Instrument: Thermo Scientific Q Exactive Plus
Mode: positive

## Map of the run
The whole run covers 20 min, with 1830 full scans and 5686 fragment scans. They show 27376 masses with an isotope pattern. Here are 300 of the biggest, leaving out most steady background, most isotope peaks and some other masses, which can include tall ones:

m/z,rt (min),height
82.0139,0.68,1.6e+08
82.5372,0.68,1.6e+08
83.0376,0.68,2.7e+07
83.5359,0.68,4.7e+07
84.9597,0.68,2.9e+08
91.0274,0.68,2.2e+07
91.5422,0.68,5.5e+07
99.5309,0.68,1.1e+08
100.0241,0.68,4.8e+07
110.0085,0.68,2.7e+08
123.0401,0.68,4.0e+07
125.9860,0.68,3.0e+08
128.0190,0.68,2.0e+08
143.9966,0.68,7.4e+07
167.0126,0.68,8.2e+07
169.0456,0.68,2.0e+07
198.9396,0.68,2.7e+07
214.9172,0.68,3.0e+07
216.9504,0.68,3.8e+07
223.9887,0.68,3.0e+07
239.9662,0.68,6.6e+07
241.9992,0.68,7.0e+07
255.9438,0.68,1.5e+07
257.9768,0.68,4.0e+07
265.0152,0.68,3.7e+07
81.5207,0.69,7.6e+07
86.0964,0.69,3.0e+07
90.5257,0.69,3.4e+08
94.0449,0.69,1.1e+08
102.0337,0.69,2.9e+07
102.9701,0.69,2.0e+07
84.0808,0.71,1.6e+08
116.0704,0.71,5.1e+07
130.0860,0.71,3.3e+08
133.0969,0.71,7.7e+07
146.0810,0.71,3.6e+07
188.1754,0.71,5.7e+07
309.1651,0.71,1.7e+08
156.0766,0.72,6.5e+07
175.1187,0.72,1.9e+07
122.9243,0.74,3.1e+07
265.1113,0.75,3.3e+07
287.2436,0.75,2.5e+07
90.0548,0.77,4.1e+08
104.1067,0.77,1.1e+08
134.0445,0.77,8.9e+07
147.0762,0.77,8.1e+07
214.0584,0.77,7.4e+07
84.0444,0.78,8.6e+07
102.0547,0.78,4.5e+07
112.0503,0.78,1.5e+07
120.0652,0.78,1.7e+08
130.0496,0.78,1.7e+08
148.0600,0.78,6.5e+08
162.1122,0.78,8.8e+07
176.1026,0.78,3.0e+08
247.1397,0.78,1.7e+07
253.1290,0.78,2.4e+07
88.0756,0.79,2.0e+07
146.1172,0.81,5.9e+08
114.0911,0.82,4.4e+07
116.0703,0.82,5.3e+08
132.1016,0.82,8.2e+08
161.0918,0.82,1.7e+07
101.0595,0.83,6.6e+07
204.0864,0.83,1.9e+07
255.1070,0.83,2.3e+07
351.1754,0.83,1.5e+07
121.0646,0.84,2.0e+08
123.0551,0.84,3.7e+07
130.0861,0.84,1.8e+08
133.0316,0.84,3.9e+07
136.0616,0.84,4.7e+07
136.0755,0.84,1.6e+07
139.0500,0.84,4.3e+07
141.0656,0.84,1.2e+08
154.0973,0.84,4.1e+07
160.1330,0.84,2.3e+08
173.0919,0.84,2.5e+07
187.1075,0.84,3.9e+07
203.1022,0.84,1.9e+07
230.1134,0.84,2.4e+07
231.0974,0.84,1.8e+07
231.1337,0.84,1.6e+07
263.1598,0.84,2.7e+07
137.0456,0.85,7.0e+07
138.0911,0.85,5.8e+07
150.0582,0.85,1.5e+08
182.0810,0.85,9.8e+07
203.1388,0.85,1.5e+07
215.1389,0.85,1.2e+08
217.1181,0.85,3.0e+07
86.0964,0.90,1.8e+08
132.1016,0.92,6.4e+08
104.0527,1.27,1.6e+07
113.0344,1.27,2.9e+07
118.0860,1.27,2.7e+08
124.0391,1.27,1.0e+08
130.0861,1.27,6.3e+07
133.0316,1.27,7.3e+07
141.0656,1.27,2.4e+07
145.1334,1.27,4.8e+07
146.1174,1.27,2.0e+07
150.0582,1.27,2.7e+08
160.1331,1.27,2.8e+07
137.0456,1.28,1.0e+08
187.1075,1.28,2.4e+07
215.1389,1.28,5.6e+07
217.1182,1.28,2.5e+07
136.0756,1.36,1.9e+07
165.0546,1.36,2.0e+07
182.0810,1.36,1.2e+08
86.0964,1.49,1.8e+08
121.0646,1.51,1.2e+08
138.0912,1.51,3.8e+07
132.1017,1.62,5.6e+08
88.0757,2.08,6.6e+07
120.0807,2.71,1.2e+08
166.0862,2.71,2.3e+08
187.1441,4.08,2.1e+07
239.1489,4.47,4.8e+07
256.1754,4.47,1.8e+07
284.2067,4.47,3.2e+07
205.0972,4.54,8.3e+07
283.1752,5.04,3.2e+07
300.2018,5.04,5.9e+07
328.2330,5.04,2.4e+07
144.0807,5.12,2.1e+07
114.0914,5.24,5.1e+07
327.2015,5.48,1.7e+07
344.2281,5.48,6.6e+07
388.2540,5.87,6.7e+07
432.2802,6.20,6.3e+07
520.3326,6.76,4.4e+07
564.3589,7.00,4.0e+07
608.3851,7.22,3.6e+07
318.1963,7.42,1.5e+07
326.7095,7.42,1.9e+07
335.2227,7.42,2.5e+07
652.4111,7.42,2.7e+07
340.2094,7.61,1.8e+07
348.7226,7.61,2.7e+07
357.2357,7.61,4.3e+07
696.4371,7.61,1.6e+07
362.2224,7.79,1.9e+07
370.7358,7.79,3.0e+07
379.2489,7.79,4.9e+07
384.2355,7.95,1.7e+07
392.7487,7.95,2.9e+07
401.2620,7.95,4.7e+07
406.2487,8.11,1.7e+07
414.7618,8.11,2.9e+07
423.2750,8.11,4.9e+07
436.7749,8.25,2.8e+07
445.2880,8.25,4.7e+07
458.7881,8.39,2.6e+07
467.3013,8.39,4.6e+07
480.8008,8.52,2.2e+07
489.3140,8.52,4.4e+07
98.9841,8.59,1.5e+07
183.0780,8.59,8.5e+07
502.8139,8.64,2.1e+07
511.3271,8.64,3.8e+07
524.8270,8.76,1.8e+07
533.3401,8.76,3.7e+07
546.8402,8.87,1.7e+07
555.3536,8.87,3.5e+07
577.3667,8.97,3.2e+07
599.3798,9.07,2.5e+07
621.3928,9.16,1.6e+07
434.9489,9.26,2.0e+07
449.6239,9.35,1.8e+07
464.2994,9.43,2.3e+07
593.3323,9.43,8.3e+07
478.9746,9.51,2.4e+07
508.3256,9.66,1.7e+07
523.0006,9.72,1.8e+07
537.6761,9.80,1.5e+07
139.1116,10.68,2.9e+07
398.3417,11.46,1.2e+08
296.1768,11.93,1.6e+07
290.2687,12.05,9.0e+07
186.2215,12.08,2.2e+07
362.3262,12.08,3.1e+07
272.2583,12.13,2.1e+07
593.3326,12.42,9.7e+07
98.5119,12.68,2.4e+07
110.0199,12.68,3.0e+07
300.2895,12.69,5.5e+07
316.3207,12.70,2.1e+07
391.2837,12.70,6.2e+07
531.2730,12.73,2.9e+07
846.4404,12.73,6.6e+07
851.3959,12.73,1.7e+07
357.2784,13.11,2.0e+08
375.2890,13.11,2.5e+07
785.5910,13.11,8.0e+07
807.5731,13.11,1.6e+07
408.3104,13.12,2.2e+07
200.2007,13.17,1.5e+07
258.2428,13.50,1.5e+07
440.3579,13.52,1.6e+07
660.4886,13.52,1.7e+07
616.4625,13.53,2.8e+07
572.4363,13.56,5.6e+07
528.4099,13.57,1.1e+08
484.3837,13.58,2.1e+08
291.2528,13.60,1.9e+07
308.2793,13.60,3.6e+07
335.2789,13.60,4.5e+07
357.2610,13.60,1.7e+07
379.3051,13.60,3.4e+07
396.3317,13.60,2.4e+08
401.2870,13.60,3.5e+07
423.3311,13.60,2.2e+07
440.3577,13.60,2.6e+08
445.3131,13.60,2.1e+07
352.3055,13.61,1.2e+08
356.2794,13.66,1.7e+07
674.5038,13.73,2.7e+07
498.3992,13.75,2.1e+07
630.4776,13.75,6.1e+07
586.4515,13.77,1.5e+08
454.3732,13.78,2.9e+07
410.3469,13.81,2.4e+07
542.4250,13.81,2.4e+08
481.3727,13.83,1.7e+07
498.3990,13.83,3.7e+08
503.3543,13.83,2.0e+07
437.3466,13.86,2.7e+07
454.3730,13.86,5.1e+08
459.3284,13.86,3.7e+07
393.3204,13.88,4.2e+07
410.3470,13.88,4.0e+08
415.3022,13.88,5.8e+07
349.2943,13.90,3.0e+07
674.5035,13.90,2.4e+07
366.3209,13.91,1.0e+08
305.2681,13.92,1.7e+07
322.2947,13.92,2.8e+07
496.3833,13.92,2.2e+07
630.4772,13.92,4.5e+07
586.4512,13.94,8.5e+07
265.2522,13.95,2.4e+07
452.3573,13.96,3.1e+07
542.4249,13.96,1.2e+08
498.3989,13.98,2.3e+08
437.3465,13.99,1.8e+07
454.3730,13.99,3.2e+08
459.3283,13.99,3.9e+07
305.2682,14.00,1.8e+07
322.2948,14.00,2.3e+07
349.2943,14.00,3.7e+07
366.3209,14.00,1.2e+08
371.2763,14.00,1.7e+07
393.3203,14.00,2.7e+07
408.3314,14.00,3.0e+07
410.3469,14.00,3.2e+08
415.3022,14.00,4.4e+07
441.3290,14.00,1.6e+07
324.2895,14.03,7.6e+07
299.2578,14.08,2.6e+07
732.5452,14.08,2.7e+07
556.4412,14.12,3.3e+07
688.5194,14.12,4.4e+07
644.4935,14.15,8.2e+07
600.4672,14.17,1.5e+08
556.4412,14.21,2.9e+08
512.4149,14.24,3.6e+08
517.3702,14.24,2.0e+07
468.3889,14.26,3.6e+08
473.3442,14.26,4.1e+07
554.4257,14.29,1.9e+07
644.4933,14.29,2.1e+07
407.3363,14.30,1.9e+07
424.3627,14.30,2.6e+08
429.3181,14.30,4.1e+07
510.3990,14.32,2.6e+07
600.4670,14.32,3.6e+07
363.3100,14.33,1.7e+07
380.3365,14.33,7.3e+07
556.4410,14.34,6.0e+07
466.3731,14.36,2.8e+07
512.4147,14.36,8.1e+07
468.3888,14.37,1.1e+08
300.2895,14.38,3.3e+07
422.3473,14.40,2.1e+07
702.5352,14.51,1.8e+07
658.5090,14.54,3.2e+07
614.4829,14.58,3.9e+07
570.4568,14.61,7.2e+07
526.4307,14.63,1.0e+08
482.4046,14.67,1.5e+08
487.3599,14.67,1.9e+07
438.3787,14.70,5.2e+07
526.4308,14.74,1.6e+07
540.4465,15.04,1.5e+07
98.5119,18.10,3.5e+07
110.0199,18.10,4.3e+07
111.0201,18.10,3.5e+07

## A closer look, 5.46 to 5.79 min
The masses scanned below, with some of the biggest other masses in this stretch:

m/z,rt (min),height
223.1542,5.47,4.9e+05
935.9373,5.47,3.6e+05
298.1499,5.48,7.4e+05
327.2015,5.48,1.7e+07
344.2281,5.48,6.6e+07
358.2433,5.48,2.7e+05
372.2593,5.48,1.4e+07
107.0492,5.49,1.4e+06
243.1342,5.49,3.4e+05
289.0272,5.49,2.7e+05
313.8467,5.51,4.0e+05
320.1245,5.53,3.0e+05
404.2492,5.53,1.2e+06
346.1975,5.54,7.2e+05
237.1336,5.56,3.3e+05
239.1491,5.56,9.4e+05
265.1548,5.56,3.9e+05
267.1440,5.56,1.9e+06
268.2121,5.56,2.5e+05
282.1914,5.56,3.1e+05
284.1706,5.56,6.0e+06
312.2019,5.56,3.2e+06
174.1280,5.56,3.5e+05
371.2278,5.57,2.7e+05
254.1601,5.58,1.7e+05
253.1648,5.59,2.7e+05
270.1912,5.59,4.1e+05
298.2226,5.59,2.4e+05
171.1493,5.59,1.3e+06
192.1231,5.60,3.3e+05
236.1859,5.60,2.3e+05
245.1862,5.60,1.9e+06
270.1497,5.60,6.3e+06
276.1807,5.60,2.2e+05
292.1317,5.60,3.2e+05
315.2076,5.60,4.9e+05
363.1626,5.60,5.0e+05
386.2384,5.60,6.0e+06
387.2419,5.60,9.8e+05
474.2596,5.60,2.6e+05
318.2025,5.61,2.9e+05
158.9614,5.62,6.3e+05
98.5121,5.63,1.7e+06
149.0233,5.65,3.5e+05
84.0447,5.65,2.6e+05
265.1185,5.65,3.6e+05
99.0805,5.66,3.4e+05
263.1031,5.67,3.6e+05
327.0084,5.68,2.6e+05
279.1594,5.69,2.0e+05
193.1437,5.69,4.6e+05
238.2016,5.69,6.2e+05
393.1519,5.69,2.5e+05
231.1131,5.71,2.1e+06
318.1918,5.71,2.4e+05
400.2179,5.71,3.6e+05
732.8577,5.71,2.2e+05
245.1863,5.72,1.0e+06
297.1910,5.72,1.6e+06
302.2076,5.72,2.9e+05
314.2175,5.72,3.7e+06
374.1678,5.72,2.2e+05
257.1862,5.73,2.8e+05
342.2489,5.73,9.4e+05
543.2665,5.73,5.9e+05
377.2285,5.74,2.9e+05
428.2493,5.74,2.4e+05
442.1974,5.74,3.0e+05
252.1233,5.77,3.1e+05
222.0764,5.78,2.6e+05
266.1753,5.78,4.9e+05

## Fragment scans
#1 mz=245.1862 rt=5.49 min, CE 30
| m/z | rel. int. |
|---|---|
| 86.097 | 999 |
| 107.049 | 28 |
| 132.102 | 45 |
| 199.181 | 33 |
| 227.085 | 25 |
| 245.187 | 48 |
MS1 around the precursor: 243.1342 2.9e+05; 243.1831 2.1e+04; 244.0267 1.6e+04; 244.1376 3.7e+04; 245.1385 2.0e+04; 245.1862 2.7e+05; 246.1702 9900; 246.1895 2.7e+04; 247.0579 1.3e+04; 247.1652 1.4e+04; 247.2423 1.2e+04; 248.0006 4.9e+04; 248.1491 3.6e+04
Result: Assigned product ions: 132.102 C6H14NO2+, 86.097 C5H12N+. Likely formula C12H24N2O3 ([M+H]+, ion C12H25N2O3+). Confidence 0.99.
Possible structures for C12H24N2O3 [M+H]+ (probability): Isoleucylisoleucine, CCC(C)C(N)C(=O)NC(C(=O)O)C(C)CC (0.06); Leucylleucine, CC(C)CC(N)C(=O)NC(CC(C)C)C(=O)O (0.05); H-Leu-Ile-OH, CCC(C)C(NC(=O)C(N)CC(C)C)C(=O)O (0.05); H-Ile-Leu-OH, CCC(C)C(N)C(=O)NC(CC(C)C)C(=O)O (0.04); other (0.80)

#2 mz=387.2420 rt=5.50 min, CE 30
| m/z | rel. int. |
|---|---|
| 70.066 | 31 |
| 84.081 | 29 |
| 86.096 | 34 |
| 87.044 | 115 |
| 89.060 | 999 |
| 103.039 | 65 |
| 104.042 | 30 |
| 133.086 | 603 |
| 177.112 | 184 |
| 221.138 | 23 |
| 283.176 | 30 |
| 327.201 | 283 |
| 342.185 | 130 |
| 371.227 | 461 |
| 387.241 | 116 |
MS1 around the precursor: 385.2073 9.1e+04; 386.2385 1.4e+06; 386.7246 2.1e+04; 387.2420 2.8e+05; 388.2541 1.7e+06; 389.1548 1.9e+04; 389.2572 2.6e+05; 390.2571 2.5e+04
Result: Likely formula C16H32O9 ([M+NH4]+, ion C16H36NO9+). What was isolated is the M+1 isotope of that ion. Confidence 0.72.

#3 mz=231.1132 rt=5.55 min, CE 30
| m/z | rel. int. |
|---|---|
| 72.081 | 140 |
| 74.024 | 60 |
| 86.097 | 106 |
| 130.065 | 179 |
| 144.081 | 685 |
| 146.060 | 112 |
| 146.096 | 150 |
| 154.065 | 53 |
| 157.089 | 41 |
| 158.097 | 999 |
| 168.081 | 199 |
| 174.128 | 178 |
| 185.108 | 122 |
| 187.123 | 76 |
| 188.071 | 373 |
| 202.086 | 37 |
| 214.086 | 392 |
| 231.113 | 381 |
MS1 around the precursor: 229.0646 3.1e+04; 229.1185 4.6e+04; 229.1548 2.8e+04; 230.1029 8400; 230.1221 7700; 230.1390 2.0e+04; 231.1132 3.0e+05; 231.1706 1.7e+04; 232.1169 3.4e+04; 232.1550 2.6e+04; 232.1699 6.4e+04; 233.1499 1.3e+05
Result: Assigned ions: 214.086 C13H12NO2+, 188.071 C11H10NO2+, 158.097 C11H12N+, 144.081 C10H10N+. Formula C13H14N2O2, ion [M+H]+. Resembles Tetrahydroharman-3-carboxylic acid (CC1NC(C(=O)O)Cc2c1[nH]c1ccccc21) but not peak for peak; possibly an isomer.

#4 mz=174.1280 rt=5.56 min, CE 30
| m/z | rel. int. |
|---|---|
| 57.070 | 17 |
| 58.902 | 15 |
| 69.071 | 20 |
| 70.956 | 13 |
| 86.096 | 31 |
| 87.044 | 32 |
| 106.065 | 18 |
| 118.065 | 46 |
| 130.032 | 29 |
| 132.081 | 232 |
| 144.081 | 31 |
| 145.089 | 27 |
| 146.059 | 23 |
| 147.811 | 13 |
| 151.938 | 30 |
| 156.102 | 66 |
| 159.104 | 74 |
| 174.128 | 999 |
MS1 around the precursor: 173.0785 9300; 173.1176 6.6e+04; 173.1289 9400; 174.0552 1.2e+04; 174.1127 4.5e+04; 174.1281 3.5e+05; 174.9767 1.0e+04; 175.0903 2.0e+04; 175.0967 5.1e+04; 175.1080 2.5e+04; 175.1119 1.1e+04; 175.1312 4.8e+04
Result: Peaks explained: 132.081 C9H10N+, 118.065 C8H8N+, 86.096 C5H12N+. [M+H]+ of C12H15N; probably 2,2,4-Trimethyl-1,2-dihydroquinoline, CC1=CC(C)(C)Nc2ccccc21 or a near isomer. Confidence 0.72.
Possible structures for C12H15N [M+H]+ (probability): 2,2,4-Trimethyl-1,2-dihydroquinoline, CC1=CC(C)(C)Nc2ccccc21 (0.39); other (0.61)

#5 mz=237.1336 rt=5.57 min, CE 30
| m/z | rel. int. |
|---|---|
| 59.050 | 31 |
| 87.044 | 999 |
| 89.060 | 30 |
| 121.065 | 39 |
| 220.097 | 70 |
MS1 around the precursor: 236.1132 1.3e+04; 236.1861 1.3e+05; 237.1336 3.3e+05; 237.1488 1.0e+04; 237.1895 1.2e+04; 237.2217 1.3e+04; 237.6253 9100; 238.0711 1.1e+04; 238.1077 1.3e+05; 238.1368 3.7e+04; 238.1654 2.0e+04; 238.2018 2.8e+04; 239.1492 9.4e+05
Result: Likely formula C10H20O6 ([M+H]+, ion C10H21O6+). Confidence 0.98.

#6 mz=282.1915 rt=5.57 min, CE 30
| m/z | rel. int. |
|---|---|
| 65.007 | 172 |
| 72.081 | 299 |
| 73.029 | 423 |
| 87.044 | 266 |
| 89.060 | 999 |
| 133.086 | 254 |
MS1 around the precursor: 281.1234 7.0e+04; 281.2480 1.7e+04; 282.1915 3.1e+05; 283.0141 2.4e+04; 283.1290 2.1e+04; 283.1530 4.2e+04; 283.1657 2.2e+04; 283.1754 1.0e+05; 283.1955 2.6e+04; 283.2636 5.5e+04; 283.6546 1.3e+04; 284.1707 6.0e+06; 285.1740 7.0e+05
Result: Peaks explained: 89.060 C4H9O2+, 87.044 C4H7O2+, 73.029 C3H5O2+. The ion is C12H28NO6+. Confidence 0.99.

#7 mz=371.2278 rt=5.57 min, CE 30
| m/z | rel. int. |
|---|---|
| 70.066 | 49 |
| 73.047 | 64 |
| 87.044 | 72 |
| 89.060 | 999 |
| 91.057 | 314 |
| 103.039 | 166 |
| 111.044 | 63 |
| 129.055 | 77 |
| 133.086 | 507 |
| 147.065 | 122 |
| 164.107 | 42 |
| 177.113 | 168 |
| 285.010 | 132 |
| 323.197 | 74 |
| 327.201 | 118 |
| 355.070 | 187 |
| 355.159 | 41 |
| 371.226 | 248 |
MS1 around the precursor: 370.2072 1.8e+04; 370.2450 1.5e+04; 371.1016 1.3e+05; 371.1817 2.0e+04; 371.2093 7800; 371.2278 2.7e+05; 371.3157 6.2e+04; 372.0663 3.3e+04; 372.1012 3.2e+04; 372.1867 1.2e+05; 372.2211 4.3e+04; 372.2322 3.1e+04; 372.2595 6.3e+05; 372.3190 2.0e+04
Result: Assigned product ions: 177.113 C8H17O4+, 147.065 C6H11O4+, 103.039 C4H7O3+, 89.060 C4H9O2+. [M+H]+ of C16H34O9, probably Octaethylene glycol, OCCOCCOCCOCCOCCOCCOCCOCCO. Confidence 0.84.
Possible structures for C16H34O9 [M+H]+ (probability): Octaethylene glycol, OCCOCCOCCOCCOCCOCCOCCOCCO (0.84); other (0.16)

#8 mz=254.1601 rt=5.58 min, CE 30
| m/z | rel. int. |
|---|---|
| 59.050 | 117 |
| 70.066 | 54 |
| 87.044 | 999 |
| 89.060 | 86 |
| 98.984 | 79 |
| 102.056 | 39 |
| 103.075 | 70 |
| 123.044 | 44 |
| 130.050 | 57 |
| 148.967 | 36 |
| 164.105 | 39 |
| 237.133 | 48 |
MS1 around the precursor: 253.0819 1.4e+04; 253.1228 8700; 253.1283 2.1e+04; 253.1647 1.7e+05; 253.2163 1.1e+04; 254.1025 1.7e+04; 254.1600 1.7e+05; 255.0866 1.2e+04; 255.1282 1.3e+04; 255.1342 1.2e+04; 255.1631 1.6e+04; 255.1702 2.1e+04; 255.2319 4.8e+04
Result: The ion is C10H24NO6+. Confidence 0.99.

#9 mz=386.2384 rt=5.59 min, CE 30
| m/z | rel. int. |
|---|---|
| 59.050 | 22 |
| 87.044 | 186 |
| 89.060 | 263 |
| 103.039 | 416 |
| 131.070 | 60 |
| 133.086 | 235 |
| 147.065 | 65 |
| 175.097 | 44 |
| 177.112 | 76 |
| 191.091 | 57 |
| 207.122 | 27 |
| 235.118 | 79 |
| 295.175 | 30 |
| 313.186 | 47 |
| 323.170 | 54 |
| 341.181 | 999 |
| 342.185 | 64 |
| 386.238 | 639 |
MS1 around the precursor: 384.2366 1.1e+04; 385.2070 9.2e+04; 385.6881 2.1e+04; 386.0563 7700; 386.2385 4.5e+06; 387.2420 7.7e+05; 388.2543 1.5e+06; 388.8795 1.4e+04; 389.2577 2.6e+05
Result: Peaks explained: 341.181 C14H29O9+, 103.039 C4H7O3+, 89.060 C4H9O2+. Likely formula C16H32O9 ([M+NH4]+, ion C16H36NO9+). Confidence 0.96.
Possible structures for C16H32O9 [M+NH4]+ (probability): CCOC(=O)COCCOCCOCCOCCOCCOCCO (0.14); other (0.86)

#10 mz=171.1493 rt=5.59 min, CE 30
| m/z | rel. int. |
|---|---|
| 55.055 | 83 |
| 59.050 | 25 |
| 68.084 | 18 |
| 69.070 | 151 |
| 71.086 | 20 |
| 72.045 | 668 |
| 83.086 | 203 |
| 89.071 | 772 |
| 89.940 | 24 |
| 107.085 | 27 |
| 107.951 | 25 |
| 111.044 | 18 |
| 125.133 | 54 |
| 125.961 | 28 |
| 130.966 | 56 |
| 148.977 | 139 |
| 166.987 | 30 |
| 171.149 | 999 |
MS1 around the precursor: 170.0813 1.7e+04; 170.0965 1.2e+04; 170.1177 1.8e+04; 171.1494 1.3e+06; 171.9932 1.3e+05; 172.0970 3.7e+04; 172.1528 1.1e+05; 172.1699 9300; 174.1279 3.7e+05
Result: Peaks explained: 89.071 C3H9N2O+, 83.086 C6H11+, 72.045 C3H6NO+, 69.070 C5H9+. Likely formula C9H18N2O ([M+H]+, ion C9H19N2O+). Confidence 0.88.
Possible structures for C9H18N2O [M+H]+ (probability): 3-Cyclohexyl-1,1-dimethylurea, CN(C)C(=O)NC1CCCCC1 (0.27); other (0.73)

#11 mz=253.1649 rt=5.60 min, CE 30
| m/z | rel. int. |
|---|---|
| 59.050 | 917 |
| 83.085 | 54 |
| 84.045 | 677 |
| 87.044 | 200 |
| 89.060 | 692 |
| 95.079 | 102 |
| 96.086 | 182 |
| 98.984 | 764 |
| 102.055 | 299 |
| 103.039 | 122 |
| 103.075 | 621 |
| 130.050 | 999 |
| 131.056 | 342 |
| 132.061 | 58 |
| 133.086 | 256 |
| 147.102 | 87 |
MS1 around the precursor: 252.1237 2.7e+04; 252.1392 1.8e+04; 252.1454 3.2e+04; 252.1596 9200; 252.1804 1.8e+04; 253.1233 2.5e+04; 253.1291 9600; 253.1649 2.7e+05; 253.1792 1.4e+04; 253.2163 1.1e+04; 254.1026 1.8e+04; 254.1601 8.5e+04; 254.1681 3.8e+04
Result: Peaks explained: 103.075 C5H11O2+, 89.060 C4H9O2+, 87.044 C4H7O2+, 59.050 C3H7O+. The ion is C11H25O6+.

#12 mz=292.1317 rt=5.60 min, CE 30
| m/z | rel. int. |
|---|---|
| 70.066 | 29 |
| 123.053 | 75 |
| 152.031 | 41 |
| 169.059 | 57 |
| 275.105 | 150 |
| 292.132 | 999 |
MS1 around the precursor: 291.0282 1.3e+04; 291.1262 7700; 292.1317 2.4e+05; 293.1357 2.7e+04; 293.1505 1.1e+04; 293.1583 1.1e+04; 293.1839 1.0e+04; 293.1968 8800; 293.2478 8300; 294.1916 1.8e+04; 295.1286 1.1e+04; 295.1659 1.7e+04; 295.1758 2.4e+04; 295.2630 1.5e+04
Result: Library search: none. No confident formula. Losses from the precursor: NH3 to 275.105. Low-mass fragments fit 70.066 C4H8N+. Often a marker: 70.066 (proline immonium); isomers are possible.

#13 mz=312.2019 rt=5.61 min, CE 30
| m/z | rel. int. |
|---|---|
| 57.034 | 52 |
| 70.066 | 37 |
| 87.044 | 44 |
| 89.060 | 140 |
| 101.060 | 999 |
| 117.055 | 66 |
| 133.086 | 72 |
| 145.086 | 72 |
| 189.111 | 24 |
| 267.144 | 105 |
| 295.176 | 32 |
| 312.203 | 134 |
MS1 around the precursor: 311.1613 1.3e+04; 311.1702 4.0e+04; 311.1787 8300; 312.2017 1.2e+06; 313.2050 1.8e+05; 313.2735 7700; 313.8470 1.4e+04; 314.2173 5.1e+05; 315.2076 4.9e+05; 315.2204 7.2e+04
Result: Assigned product ions: 267.144 C11H23O7+, 145.086 C7H13O3+, 101.060 C5H9O2+, 89.060 C4H9O2+. Likely formula C13H26O7 ([M+NH4]+, ion C13H30NO7+). Confidence 0.99.
Possible structures for C13H26O7 [M+NH4]+ (probability): CCOC(=O)CCOCCOCCOCCOCCO (0.13); CC(=O)COCCOCCOCCOCCOCCO (0.13); CCC(=O)OCCOCCOCCOCCOCCO (in silico) (0.09); OCCOCCOCCOCCOCCOCC1CO1 (0.07); O=CCCOCCOCCOCCOCCOCCO (in silico) (0.03); other (0.55)

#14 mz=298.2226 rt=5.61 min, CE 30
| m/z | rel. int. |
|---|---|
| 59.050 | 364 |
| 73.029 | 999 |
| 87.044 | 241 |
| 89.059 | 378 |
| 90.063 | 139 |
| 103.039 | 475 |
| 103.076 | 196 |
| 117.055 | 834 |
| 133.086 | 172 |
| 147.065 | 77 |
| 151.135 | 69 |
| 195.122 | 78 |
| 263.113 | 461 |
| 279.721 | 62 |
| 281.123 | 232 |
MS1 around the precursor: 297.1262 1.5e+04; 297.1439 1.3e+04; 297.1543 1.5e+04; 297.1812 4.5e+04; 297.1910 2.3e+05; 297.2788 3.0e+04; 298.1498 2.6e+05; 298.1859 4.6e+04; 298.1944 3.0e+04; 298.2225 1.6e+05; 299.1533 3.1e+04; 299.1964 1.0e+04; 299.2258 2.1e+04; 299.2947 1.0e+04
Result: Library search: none. No confident formula. Low-mass fragments fit 89.059 C4H9O2+, 87.044 C4H7O2+, 73.029 C3H5O2+, 59.050 C3H7O+. Often a marker: 89.059 (polyethylene glycol unit); isomers are possible. The spectrum may be mixed.

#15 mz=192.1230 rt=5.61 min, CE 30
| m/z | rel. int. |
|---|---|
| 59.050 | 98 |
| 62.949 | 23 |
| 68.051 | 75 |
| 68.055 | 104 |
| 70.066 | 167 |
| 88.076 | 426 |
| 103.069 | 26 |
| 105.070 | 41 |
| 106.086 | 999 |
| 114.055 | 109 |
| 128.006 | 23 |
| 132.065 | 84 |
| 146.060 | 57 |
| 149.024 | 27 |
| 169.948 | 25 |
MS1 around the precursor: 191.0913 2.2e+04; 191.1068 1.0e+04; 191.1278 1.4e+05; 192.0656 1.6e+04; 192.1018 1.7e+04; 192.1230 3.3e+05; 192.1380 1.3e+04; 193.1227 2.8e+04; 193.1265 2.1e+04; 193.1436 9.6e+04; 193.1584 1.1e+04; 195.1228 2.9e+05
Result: Assigned ions: 114.055 C5H8NO2+, 106.086 C4H12NO2+, 88.076 C4H10NO+, 70.066 C4H8N+. Likely formula C8H17NO4 ([M+H]+, ion C8H18NO4+). Confidence 0.92.

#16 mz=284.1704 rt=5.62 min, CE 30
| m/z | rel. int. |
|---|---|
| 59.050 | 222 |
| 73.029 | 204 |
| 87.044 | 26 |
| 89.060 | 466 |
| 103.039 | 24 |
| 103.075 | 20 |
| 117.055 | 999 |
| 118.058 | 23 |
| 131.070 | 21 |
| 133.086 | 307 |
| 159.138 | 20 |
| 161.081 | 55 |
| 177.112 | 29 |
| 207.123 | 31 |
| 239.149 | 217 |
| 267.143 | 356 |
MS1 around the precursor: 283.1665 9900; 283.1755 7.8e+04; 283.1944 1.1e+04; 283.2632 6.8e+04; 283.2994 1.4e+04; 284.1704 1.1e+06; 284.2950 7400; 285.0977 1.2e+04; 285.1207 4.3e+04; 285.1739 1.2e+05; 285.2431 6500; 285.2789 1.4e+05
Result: Fragment formulas: 267.143 C11H23O7+, 117.055 C5H9O3+, 89.060 C4H9O2+, 59.050 C3H7O+. The ion is C11H26NO7+. Confidence 1.00.

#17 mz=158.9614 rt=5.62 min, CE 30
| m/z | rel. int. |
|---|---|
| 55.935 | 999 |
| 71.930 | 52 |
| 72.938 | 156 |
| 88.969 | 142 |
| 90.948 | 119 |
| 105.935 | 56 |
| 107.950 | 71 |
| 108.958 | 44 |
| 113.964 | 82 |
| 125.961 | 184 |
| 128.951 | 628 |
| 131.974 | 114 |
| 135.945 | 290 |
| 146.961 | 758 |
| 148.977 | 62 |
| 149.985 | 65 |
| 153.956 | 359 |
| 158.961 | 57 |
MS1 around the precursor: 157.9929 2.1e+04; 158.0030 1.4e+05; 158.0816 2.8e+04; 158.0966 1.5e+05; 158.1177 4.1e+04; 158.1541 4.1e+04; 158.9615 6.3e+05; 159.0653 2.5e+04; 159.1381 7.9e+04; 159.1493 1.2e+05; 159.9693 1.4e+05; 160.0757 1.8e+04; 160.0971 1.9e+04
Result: Reads as salt cluster ion. Confidence 0.80.

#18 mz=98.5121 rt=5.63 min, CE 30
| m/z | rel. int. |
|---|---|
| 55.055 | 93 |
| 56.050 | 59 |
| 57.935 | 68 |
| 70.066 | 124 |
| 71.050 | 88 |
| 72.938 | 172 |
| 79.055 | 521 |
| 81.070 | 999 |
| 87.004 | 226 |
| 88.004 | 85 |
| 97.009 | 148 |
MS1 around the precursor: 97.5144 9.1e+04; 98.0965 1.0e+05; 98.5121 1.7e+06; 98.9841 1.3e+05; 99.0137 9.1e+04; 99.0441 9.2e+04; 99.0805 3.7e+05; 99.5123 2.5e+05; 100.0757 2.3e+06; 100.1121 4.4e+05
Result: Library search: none. No confident formula.

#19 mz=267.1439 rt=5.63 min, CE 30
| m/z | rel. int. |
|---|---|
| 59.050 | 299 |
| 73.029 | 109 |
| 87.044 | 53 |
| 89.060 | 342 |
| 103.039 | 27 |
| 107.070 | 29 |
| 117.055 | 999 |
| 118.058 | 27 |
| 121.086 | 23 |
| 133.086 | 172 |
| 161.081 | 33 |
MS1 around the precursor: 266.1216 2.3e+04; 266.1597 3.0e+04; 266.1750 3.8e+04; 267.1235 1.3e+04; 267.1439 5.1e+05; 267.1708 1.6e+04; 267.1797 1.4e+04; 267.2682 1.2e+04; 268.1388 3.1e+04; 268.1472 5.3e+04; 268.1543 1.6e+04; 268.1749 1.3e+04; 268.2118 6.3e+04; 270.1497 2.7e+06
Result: Elutes with scan 13, whose fragments include this mass, so it may be a piece broken off in the ion source. Without that clue: Assigned product ions: 161.081 C7H13O4+, 117.055 C5H9O3+, 89.060 C4H9O2+, 87.044 C4H7O2+, 73.029 C3H5O2+, 59.050 C3H7O+. Level 3: related to the [M+H]+ ion of 2,5,8,11,14-Pentaoxahexadecan-16-ol, COCCOCCOCCOCCOCCO, with +O -H2 (+13.9793 Da). (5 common, 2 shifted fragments) So [M+H]+ of C11H22O7. Suggests CH2 oxidized to a carbonyl. The formula is firmer than the structure.

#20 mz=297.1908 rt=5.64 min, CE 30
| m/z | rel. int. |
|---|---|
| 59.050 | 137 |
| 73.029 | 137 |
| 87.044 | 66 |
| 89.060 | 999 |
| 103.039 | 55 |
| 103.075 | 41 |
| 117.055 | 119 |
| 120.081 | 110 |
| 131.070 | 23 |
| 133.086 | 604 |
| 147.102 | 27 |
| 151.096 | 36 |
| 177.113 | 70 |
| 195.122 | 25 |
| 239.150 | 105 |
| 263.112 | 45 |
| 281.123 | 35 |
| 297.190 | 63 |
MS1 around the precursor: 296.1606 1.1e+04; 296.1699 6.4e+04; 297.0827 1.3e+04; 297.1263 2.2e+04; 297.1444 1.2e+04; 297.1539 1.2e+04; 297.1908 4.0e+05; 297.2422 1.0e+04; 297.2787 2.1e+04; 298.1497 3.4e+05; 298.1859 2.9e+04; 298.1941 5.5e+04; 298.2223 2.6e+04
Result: Level 4: C13H29O7+.

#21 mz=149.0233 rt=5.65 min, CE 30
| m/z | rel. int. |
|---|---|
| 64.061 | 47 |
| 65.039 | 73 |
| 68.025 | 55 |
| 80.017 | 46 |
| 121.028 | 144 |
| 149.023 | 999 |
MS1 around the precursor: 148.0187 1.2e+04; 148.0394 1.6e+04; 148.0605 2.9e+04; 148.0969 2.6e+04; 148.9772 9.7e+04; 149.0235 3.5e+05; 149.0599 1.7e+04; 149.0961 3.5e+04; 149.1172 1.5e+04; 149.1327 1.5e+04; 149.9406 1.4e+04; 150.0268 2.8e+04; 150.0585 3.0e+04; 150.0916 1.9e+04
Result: Fragment formulas: 121.028 C7H5O2+, 65.039 C5H5+. The ion is C8H5O3+. May be an in-source fragment. Confidence 1.00.

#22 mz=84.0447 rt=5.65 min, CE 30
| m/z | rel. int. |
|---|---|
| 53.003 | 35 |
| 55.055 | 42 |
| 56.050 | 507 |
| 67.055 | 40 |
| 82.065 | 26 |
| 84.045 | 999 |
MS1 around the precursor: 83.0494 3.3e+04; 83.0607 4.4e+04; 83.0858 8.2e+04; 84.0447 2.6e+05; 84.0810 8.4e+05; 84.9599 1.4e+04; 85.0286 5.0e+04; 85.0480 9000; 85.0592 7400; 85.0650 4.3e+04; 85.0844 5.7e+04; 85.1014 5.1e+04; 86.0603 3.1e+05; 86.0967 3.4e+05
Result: Peaks explained: 56.050 C3H6N+, 53.003 C3HO+. Likely formula C4H5NO ([M+H]+, ion C4H6NO+). Confidence 0.80. The spectrum may be mixed.

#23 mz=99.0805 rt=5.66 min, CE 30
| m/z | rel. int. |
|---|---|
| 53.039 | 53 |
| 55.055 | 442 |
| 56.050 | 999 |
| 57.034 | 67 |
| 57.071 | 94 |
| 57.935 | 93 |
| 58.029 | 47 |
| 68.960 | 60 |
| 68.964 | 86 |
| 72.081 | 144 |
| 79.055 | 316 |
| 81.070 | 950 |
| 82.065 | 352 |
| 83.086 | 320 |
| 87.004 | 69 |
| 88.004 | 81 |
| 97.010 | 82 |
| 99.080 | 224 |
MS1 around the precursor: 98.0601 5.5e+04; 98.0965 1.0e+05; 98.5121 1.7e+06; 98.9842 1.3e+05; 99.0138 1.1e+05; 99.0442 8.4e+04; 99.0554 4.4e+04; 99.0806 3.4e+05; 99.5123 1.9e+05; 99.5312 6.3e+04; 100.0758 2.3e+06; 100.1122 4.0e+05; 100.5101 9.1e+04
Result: Peaks explained: 81.070 C6H9+, 57.071 C4H9+, 55.055 C4H7+. Likely formula C6H10O ([M+H]+, ion C6H11O+). The spectrum may be mixed.

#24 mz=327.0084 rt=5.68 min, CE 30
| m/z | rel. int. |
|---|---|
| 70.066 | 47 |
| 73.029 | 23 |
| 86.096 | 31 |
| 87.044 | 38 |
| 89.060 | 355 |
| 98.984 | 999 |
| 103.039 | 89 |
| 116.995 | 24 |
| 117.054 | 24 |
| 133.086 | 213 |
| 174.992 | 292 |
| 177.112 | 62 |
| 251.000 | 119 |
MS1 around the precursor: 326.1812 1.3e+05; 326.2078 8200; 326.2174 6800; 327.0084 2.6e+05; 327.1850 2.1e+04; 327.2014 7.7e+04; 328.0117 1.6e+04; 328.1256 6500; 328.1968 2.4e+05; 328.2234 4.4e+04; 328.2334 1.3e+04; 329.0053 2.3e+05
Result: The ion is C9H19Cl3O4P+. Confidence 0.98. Likely class: Organic phosphoric acids and derivatives.
Possible structures for C9H18Cl3O4P [M+H]+ (probability): Tris(1-chloro-2-propyl)phosphate, CC(CCl)OP(=O)(OC(C)CCl)OC(C)CCl (0.28); bis(1-chloropropan-2-yl) 2-chloropropyl phosphate, CC(Cl)COP(=O)(OC(C)CCl)OC(C)CCl (0.05); Tris(2-chloropropyl) phosphate, CC(Cl)COP(=O)(OCC(C)Cl)OCC(C)Cl (0.04); other (0.63)

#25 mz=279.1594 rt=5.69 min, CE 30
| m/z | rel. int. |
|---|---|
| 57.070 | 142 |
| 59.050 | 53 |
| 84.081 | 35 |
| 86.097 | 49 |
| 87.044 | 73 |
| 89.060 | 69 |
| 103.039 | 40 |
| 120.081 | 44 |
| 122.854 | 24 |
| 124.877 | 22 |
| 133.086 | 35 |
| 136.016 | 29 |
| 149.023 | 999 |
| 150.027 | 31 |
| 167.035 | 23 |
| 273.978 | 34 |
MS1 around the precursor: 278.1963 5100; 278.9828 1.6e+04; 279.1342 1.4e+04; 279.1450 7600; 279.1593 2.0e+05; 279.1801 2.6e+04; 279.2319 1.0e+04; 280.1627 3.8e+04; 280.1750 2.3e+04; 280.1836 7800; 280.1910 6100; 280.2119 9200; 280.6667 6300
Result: Assigned product ions: 149.023 C8H5O3+, 87.044 C4H7O2+, 59.050 C3H7O+, 57.070 C4H9+. Likely formula C16H22O4 ([M+H]+, ion C16H23O4+). Confidence 0.95. Likely class: Benzene and substituted derivatives.

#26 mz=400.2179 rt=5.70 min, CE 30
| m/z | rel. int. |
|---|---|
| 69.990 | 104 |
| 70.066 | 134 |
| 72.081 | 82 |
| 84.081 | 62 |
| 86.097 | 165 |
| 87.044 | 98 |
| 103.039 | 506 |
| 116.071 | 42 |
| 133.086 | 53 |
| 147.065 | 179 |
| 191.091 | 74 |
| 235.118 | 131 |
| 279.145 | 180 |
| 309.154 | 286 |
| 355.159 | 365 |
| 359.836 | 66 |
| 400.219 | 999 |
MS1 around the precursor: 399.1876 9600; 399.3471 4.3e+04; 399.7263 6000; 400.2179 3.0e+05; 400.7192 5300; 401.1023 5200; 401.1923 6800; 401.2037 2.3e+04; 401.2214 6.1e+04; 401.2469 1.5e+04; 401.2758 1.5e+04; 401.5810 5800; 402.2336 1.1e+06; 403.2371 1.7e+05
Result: Fragments: 355.159 C14H27O10+, 309.154 C13H25O8+, 279.145 C12H23O7+, 103.039 C4H7O3+. Best ion formula, uncertain: C16H34NO10+. Confidence 0.81.

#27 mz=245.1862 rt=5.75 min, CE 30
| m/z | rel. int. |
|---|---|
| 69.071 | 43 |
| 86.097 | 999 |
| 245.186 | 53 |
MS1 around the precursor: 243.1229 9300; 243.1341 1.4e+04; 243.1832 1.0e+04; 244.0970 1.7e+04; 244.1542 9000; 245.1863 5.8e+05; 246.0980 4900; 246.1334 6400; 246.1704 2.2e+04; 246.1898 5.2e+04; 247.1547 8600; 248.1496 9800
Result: Fragments: 86.097 C5H12N+, 69.071 C5H9+. Likely formula C12H24N2O3 ([M+H]+, ion C12H25N2O3+). Confidence 1.00. Likely class: Carboxylic acids and derivatives.
Possible structures for C12H24N2O3 [M+H]+ (probability): Isoleucylisoleucine, CCC(C)C(N)C(=O)NC(C(=O)O)C(C)CC (0.06); Leucylleucine, CC(C)CC(N)C(=O)NC(CC(C)C)C(=O)O (0.05); H-Leu-Ile-OH, CCC(C)C(NC(=O)C(N)CC(C)C)C(=O)O (0.05); H-Ile-Leu-OH, CCC(C)C(N)C(=O)NC(CC(C)C)C(=O)O (0.04); other (0.80)

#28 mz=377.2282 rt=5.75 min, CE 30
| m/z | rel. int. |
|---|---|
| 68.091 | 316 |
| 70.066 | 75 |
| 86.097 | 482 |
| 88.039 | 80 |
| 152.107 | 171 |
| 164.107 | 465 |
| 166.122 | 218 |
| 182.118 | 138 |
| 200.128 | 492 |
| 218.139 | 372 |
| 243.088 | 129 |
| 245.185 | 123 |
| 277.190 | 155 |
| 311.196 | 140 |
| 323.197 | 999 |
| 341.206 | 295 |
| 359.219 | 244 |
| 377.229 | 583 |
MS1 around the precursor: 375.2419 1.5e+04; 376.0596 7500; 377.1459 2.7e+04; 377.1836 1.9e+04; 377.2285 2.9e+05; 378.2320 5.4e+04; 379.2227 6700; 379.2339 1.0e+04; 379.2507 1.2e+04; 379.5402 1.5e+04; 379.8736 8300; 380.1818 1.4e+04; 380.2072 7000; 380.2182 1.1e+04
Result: Fragment formulas: 323.197 C17H27N2O4+, 200.128 C10H18NO3+, 164.107 C10H14NO+, 86.097 C5H12N+. Likely formula C17H32N2O7 ([M+H]+, ion C17H33N2O7+). Confidence 0.85.

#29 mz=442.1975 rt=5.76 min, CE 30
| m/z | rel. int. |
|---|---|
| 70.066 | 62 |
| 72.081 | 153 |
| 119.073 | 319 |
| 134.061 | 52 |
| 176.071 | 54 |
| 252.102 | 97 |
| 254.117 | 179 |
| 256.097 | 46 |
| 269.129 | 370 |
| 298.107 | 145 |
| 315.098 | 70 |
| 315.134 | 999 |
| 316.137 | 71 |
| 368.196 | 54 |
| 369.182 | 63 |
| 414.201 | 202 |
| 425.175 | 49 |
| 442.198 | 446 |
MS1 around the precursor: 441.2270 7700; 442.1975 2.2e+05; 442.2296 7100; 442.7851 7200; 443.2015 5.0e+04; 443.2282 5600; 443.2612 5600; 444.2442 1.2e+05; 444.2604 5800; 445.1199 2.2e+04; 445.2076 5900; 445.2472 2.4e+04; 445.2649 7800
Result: Likely formula C23H27N3O6 ([M+H]+, ion C23H28N3O6+). Confidence 0.98. Likely class: Carboxylic acids and derivatives.
Possible structures for C23H27N3O6 [M+H]+ (probability): CC(C)C1NC(=O)C(N)Cc2ccc(O)c(c2)Oc2ccc(cc2)CC(C(=O)O)NC1=O (in silico) (0.17); other (0.83)

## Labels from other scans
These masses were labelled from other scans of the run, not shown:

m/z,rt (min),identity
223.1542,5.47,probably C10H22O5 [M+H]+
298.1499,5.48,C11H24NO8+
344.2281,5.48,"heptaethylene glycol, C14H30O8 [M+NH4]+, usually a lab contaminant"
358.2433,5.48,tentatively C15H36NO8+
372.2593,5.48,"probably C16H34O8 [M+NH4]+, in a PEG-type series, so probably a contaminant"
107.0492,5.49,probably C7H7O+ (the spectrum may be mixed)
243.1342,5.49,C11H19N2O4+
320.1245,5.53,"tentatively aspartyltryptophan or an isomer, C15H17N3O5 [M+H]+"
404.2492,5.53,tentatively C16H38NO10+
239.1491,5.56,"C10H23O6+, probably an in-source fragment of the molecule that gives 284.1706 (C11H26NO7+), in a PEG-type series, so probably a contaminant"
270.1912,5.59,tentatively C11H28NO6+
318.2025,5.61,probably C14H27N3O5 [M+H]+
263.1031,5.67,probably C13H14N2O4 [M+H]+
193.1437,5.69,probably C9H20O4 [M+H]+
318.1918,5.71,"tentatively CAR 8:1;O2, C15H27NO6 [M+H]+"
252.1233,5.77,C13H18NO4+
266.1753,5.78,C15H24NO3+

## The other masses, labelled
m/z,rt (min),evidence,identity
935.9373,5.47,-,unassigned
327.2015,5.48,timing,"probably [M+H]+ of the molecule that gives 344.2281 (heptaethylene glycol), usually a lab contaminant"
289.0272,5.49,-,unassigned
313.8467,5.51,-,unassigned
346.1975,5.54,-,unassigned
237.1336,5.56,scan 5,probably C10H20O6 [M+H]+
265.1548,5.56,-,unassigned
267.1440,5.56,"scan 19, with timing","C11H23O7+, probably an in-source fragment of the molecule that gives 312.2019 (C13H26O7)"
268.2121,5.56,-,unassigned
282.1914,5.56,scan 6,C12H28NO6+
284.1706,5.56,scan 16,"C11H26NO7+, in a PEG-type series, so probably a contaminant"
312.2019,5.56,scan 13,probably C13H26O7 [M+NH4]+
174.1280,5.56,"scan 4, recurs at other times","likely 2,2,4-Trimethyl-1,2-dihydroquinoline or an isomer, C12H15N [M+H]+, usually a lab contaminant (perhaps background, or a peak's tail)"
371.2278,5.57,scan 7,"likely Octaethylene glycol, C16H34O9 [M+H]+, usually a lab contaminant"
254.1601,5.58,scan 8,C10H24NO6+
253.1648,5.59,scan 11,probably C11H25O6+
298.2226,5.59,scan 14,unassigned
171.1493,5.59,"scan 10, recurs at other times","probably C9H18N2O [M+H]+ (perhaps background, or a peak's tail)"
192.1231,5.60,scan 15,probably C8H17NO4 [M+H]+
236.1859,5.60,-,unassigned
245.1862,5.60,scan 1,probably C12H24N2O3 [M+H]+
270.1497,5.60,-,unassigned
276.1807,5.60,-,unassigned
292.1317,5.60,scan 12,unassigned
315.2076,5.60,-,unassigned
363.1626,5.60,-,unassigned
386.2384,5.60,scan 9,probably C16H32O9 [M+NH4]+
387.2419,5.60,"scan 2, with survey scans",probably an isotope peak of 386.2384
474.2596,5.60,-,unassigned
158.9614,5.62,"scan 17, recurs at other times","probably a salt cluster ion (perhaps background, or a peak's tail)"
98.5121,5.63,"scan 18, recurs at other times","unassigned (perhaps background, or a peak's tail)"
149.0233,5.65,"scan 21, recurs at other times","C8H5O3+ (perhaps background, or a peak's tail)"
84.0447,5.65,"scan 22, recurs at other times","probably C4H5NO [M+H]+ (the spectrum may be mixed) (perhaps background, or a peak's tail)"
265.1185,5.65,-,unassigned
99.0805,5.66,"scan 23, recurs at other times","probably C6H10O [M+H]+ (the spectrum may be mixed) (perhaps background, or a peak's tail)"
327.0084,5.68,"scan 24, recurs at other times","C9H19Cl3O4P+ (perhaps background, or a peak's tail)"
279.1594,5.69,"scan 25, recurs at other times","probably C16H22O4 [M+H]+ (perhaps background, or a peak's tail)"
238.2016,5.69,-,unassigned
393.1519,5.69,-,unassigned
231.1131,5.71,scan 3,"tentatively Tetrahydroharman-3-carboxylic acid or an isomer, C13H14N2O2 [M+H]+"
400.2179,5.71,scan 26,tentatively C16H34NO10+
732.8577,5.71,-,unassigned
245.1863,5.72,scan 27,probably C12H24N2O3 [M+H]+
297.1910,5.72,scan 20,C13H29O7+
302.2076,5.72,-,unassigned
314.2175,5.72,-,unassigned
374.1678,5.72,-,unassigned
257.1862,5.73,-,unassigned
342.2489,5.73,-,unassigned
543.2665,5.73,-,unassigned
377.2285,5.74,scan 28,probably C17H32N2O7 [M+H]+
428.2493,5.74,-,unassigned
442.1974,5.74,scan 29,probably C23H27N3O6 [M+H]+
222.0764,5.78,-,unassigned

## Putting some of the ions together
- At 5.48 min, 2 masses probably come from one molecule, heptaethylene glycol (C14H30O8), usually a lab contaminant: 344.2281 [M+NH4]+ and 327.2015 [M+H]+.
- At 5.56 min, 2 masses probably come from one molecule, C13H26O7: 312.2019 [M+NH4]+ and 267.1440 fragment.